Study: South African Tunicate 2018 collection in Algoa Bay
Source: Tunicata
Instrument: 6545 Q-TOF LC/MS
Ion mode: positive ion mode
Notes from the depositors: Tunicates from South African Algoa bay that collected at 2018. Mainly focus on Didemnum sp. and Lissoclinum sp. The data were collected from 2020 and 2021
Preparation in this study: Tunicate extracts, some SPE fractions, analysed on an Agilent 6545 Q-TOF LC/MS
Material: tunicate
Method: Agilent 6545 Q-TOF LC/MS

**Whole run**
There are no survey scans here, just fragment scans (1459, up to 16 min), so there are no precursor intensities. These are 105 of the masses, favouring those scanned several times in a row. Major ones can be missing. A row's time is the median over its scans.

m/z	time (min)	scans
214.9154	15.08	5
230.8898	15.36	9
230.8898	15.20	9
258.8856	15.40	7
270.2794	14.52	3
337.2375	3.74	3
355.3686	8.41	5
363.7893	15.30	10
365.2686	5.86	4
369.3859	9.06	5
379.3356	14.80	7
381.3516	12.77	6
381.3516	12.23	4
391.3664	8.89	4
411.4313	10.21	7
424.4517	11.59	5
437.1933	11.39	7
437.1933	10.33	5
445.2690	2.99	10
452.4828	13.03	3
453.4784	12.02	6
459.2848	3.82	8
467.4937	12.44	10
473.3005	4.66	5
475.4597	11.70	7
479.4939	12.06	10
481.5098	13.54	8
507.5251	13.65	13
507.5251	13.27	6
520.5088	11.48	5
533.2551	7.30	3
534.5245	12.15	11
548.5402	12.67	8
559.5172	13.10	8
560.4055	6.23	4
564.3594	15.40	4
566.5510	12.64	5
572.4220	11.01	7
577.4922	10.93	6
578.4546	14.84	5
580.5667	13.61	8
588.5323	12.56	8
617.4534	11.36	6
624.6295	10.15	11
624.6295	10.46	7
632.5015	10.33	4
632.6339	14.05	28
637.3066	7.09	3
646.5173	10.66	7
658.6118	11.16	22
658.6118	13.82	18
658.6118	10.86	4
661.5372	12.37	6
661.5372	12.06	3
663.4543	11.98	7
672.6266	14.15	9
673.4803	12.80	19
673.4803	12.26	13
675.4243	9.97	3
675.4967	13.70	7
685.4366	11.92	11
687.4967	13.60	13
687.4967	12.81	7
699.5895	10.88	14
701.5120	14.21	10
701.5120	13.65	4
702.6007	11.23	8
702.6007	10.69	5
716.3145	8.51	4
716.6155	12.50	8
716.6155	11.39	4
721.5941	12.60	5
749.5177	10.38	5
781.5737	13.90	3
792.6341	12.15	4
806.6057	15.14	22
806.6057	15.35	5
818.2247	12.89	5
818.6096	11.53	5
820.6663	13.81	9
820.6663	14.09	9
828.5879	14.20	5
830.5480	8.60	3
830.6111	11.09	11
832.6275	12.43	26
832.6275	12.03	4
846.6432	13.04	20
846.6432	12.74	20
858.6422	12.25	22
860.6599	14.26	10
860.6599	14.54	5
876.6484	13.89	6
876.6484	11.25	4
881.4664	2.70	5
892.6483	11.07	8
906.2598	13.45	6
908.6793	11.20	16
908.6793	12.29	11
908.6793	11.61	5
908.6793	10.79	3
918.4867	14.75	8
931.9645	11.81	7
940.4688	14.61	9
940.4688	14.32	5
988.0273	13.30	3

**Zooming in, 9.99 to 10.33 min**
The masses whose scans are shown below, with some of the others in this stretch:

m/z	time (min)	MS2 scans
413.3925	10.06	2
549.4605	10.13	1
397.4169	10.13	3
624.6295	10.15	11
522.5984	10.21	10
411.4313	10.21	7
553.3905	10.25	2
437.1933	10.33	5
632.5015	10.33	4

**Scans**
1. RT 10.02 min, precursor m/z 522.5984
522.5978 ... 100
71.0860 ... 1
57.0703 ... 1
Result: Tentative composition C36H76N+. A better scan would help confirm this.
Annotated peaks: m/z 57.0703 C4H9+ | m/z 71.0860 C5H11+ | m/z 522.5978 C36H76N+ (precursor)

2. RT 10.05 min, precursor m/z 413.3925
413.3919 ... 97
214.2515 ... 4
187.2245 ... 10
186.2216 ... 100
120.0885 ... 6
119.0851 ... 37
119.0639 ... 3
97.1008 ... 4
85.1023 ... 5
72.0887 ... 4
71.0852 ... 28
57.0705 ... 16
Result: Low-mass fragments fit 119.0851 C9H11+, 71.0852 C5H11+, 57.0705 C4H9+. Formula candidates: C25H53N2S+ 0.11.

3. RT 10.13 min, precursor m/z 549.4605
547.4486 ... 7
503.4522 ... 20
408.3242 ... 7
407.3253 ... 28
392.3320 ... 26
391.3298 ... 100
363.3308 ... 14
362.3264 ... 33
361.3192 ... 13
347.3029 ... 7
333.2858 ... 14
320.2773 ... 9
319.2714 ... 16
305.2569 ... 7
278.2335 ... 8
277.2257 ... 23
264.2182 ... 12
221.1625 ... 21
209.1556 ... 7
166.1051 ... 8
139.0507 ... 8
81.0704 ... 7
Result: Losses from the precursor: CH2O2 to 503.4522. Low-mass fragments fit 81.0704 C6H9+. Formula candidates: C33H61N2O4+ 0.27.

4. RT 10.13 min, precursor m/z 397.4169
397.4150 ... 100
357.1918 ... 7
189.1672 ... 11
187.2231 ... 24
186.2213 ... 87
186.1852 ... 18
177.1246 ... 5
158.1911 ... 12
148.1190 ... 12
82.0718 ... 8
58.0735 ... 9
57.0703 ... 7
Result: Ion C25H53N2O+, likely [M+H]+ of C25H52N2O; structure open. A better scan would help confirm this.
Ranked candidates for C25H52N2O [M+H]+: 1,3-didodecylurea, CCCCCCCCCCCCNC(=O)NCCCCCCCCCCCC: 0.15 | not listed: 0.85
Annotated peaks: m/z 57.0703 C4H9+ | m/z 186.1852 C11H24NO+ | m/z 186.2213 C12H28N+ | m/z 397.4150 C25H53N2O+ (precursor)

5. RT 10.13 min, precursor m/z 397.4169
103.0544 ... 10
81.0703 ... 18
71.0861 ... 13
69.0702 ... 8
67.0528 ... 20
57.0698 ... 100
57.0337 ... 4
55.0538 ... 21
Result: Ion C25H53N2O+, likely [M+H]+ of C25H52N2O; structure open.
Ranked candidates for C25H52N2O [M+H]+: 1,3-didodecylurea, CCCCCCCCCCCCNC(=O)NCCCCCCCCCCCC: 0.21 | not listed: 0.79
Annotated peaks: m/z 55.0538 C4H7+ | m/z 57.0337 C3H5O+ | m/z 57.0698 C4H9+ | m/z 69.0702 C5H9+ | m/z 71.0861 C5H11+ | m/z 81.0703 C6H9+

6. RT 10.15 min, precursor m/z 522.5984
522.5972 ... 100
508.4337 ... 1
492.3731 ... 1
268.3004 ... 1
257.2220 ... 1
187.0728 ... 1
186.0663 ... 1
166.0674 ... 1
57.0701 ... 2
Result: [M+H]+ of C36H75N; a weak lead is N,N-Didodecyl-1-dodecanamine, CCCCCCCCCCCCN(CCCCCCCCCCCC)CCCCCCCCCCCC or something close to it.

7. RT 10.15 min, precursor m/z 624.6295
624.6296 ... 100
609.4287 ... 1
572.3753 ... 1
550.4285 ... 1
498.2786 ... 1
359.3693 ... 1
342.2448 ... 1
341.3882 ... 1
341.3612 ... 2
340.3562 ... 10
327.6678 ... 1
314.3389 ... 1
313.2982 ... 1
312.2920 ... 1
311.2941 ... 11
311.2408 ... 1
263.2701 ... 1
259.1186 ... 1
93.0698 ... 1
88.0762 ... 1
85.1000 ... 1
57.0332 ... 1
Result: [M+H]+ of C40H81NO3; a weak lead is 2-[2-hydroxyethyl(octadecyl)amino]ethyl octadecanoate, CCCCCCCCCCCCCCCCCCN(CCO)CCOC(=O)CCCCCCCCCCCCCCCCC or something close to it. Class: Fatty Acyls.
Annotated peaks: m/z 57.0332 C3H5O+ | m/z 88.0762 C4H10NO+ | m/z 93.0698 C7H9+ | m/z 311.2941 C20H39O2+ | m/z 340.3562 C22H46NO+ | m/z 624.6296 C40H82NO3+ (precursor)

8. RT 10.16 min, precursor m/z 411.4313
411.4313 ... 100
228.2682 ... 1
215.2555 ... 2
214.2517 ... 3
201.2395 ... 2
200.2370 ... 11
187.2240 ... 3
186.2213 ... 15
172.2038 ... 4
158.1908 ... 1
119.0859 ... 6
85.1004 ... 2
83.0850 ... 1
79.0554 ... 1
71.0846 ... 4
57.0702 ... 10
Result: Tentative composition C26H55N2O+.
Annotated peaks: m/z 57.0702 C4H9+ | m/z 71.0846 C5H11+ | m/z 83.0850 C6H11+ | m/z 85.1004 C6H13+ | m/z 119.0859 C9H11+ | m/z 158.1908 C10H24N+ | m/z 186.2213 C12H28N+ | m/z 200.2370 C13H30N+ | m/z 214.2517 C14H32N+ | m/z 228.2682 C15H34N+ | m/z 411.4313 C26H55N2O+ (precursor)

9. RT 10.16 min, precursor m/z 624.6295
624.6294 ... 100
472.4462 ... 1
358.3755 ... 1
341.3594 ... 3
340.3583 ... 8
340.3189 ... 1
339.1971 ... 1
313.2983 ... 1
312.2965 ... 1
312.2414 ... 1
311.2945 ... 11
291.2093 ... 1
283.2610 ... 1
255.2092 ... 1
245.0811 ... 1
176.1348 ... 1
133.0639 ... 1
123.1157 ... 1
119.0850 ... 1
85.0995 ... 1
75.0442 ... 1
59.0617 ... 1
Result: [M+H]+ of C40H81NO3; a weak lead is 2-[2-hydroxyethyl(octadecyl)amino]ethyl octadecanoate, CCCCCCCCCCCCCCCCCCN(CCO)CCOC(=O)CCCCCCCCCCCCCCCCC or something close to it.
Annotated peaks: m/z 75.0442 C3H7O2+ | m/z 119.0850 C9H11+ | m/z 123.1157 C9H15+ | m/z 311.2945 C20H39O2+ | m/z 340.3189 C21H42NO2+ | m/z 340.3583 C22H46NO+ | m/z 624.6294 C40H82NO3+ (precursor)

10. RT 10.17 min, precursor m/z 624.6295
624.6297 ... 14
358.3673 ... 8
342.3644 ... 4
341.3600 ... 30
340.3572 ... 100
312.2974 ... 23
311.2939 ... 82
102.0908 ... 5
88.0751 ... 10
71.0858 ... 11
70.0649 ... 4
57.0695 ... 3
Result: Likely 2-[2-hydroxyethyl(octadecyl)amino]ethyl octadecanoate, CCCCCCCCCCCCCCCCCCN(CCO)CCOC(=O)CCCCCCCCCCCCCCCCC or a close isomer (C40H81NO3, [M+H]+). Class: Fatty Acyls.
Annotated peaks: m/z 70.0649 C4H8N+ | m/z 71.0858 C5H11+ | m/z 88.0751 C4H10NO+ | m/z 102.0908 C5H12NO+ | m/z 311.2939 C20H39O2+ | m/z 340.3572 C22H46NO+ | m/z 358.3673 C22H48NO2+ | m/z 624.6297 C40H82NO3+ (precursor)

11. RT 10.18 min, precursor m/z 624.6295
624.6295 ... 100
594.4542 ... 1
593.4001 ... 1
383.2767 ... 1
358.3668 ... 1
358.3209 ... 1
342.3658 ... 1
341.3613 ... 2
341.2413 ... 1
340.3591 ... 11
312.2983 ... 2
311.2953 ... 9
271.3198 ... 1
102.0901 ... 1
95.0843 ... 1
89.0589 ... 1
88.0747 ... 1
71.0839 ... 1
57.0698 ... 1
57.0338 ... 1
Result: Ion formula C40H82NO3+; adduct and structure open. A better scan would help confirm this.

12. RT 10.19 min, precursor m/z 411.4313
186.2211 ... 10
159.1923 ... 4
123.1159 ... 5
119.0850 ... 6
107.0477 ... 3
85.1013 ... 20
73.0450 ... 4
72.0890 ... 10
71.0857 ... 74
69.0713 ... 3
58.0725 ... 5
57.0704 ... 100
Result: Ion C26H55N2O+, likely [M+H]+ of C26H54N2O; structure open.
Annotated peaks: m/z 57.0704 C4H9+ | m/z 71.0857 C5H11+ | m/z 85.1013 C6H13+ | m/z 119.0850 C9H11+ | m/z 123.1159 C9H15+ | m/z 186.2211 C12H28N+

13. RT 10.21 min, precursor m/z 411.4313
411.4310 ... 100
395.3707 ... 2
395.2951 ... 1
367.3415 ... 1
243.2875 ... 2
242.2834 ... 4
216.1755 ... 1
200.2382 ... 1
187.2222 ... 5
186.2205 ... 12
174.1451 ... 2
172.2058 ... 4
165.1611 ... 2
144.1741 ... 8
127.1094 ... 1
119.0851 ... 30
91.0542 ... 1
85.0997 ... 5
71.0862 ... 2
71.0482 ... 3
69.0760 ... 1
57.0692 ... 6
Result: Tentative composition C26H55N2O+.
Annotated peaks: m/z 57.0692 C4H9+ | m/z 71.0482 C4H7O+ | m/z 71.0862 C5H11+ | m/z 91.0542 C7H7+ | m/z 119.0851 C9H11+ | m/z 144.1741 C9H22N+ | m/z 172.2058 C11H26N+ | m/z 186.2205 C12H28N+ | m/z 242.2834 C16H36N+ | m/z 411.4310 C26H55N2O+ (precursor)

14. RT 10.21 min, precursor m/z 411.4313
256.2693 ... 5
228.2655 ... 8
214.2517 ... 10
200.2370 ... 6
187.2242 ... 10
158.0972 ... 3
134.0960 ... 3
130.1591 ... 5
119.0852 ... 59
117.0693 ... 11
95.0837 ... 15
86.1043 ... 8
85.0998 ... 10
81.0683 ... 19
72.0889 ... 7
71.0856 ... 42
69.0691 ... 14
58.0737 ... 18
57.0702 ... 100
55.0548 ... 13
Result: Ion C26H55N2O+, likely [M+H]+ of C26H54N2O; structure open.
Annotated peaks: m/z 55.0548 C4H7+ | m/z 57.0702 C4H9+ | m/z 69.0691 C5H9+ | m/z 71.0856 C5H11+ | m/z 119.0852 C9H11+ | m/z 130.1591 C8H20N+ | m/z 200.2370 C13H30N+ | m/z 214.2517 C14H32N+

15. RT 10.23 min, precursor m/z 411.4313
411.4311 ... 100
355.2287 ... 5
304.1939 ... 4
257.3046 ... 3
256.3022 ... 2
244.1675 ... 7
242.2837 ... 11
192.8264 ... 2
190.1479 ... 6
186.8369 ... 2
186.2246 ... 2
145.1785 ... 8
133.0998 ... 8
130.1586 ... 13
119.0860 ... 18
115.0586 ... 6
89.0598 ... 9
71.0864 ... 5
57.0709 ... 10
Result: Tentative composition C26H55N2O+. A better scan would help confirm this.

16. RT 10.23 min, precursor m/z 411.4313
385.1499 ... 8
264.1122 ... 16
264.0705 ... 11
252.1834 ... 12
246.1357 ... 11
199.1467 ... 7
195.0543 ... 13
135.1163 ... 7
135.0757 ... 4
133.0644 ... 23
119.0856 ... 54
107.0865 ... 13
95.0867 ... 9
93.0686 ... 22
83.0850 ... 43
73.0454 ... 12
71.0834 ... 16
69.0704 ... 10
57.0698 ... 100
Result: Ion C26H55N2O+, likely [M+H]+ of C26H54N2O; structure open. A better scan would help confirm this.
Annotated peaks: m/z 57.0698 C4H9+ | m/z 69.0704 C5H9+ | m/z 83.0850 C6H11+ | m/z 119.0856 C9H11+ | m/z 135.1163 C10H15+

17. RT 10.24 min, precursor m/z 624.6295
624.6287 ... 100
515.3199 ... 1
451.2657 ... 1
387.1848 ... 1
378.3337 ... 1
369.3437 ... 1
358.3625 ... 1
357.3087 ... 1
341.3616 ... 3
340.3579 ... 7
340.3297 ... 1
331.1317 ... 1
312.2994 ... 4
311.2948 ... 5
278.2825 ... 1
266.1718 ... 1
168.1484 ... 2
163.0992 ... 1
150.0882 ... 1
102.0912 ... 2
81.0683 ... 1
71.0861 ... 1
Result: Ion formula C40H82NO3+; adduct and structure open. A better scan would help confirm this.
Ranked candidates for C40H81NO3 [M+H]+: 2-[2-hydroxyethyl(octadecyl)amino]ethyl octadecanoate, CCCCCCCCCCCCCCCCCCN(CCO)CCOC(=O)CCCCCCCCCCCCCCCCC: 0.16 | not listed: 0.84
Annotated peaks: m/z 71.0861 C5H11+ | m/z 102.0912 C5H12NO+ | m/z 278.2825 C19H36N+ | m/z 311.2948 C20H39O2+ | m/z 340.3579 C22H46NO+ | m/z 624.6287 C40H82NO3+ (precursor)

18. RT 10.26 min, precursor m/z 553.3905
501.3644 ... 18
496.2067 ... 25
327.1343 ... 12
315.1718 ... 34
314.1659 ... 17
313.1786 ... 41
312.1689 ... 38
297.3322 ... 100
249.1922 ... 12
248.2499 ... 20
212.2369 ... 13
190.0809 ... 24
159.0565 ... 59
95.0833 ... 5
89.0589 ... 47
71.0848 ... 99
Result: Tentative composition C30H58NaO5S+. A better scan would help confirm this.

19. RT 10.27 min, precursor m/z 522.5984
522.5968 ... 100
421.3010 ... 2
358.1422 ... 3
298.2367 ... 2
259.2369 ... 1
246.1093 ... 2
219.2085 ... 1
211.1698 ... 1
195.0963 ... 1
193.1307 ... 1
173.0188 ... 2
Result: Tentative composition C36H76N+.

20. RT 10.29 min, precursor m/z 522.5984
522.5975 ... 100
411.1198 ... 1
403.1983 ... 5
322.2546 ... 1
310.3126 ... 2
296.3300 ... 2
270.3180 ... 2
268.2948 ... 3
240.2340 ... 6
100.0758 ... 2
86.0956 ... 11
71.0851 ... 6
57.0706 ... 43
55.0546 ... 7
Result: Ion C36H76N+, likely [M+H]+ of C36H75N; structure open. Class: Organonitrogen compounds.
Ranked candidates for C36H75N [M+H]+: N,N-Didodecyl-1-dodecanamine, CCCCCCCCCCCCN(CCCCCCCCCCCC)CCCCCCCCCCCC: 0.26 | N-methylpentatriacontan-1-amine, CCCCCCCCCCCCCCCCCCCCCCCCCCCCCCCCCCCNC: 0.09 | 10-methyl-N,N-bis(10-methylundecyl)undecan-1-amine, CC(C)CCCCCCCCCN(CCCCCCCCCC(C)C)CCCCCCCCCC(C)C: 0.05 | N,N-dimethyltetratriacontan-1-amine, CCCCCCCCCCCCCCCCCCCCCCCCCCCCCCCCCCN(C)C: 0.03 | not listed: 0.57
Annotated peaks: m/z 55.0546 C4H7+ | m/z 57.0706 C4H9+ | m/z 71.0851 C5H11+ | m/z 86.0956 C5H12N+ | m/z 296.3300 C20H42N+ | m/z 522.5975 C36H76N+ (precursor)

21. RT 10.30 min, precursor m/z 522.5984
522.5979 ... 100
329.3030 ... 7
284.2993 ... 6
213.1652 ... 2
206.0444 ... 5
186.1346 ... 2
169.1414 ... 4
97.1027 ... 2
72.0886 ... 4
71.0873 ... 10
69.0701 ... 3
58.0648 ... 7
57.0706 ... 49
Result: Ion formula C36H76N+; adduct and structure open. Class: Organonitrogen compounds. A better scan would help confirm this.
Ranked candidates for C36H75N [M+H]+: N,N-Didodecyl-1-dodecanamine, CCCCCCCCCCCCN(CCCCCCCCCCCC)CCCCCCCCCCCC: 0.30 | 16-methyl-N-(16-methylheptadecyl)heptadecan-1-amine, CC(C)CCCCCCCCCCCCCCCNCCCCCCCCCCCCCCCC(C)C: 0.10 | N-octadecan-2-yloctadecan-1-amine, CCCCCCCCCCCCCCCCCCNC(C)CCCCCCCCCCCCCCCC: 0.09 | not listed: 0.51
Annotated peaks: m/z 57.0706 C4H9+ | m/z 58.0648 C3H8N+ | m/z 69.0701 C5H9+ | m/z 522.5979 C36H76N+ (precursor)

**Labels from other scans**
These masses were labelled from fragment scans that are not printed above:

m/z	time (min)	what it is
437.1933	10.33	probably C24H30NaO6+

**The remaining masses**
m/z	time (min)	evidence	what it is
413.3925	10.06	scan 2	unknown
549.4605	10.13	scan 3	unknown
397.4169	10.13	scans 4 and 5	probably C25H52N2O [M+H]+
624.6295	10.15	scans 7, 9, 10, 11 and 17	likely 2-[2-hydroxyethyl(octadecyl)amino]ethyl octadecanoate or an isomer, C40H81NO3 [M+H]+, usually a lab contaminant
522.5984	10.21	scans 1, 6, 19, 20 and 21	tentatively N,N-Didodecyl-1-dodecanamine or an isomer, C36H75N [M+H]+, usually a lab contaminant
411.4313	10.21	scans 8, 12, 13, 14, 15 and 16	probably C26H54N2O [M+H]+
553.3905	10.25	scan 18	tentatively C30H58NaO5S+
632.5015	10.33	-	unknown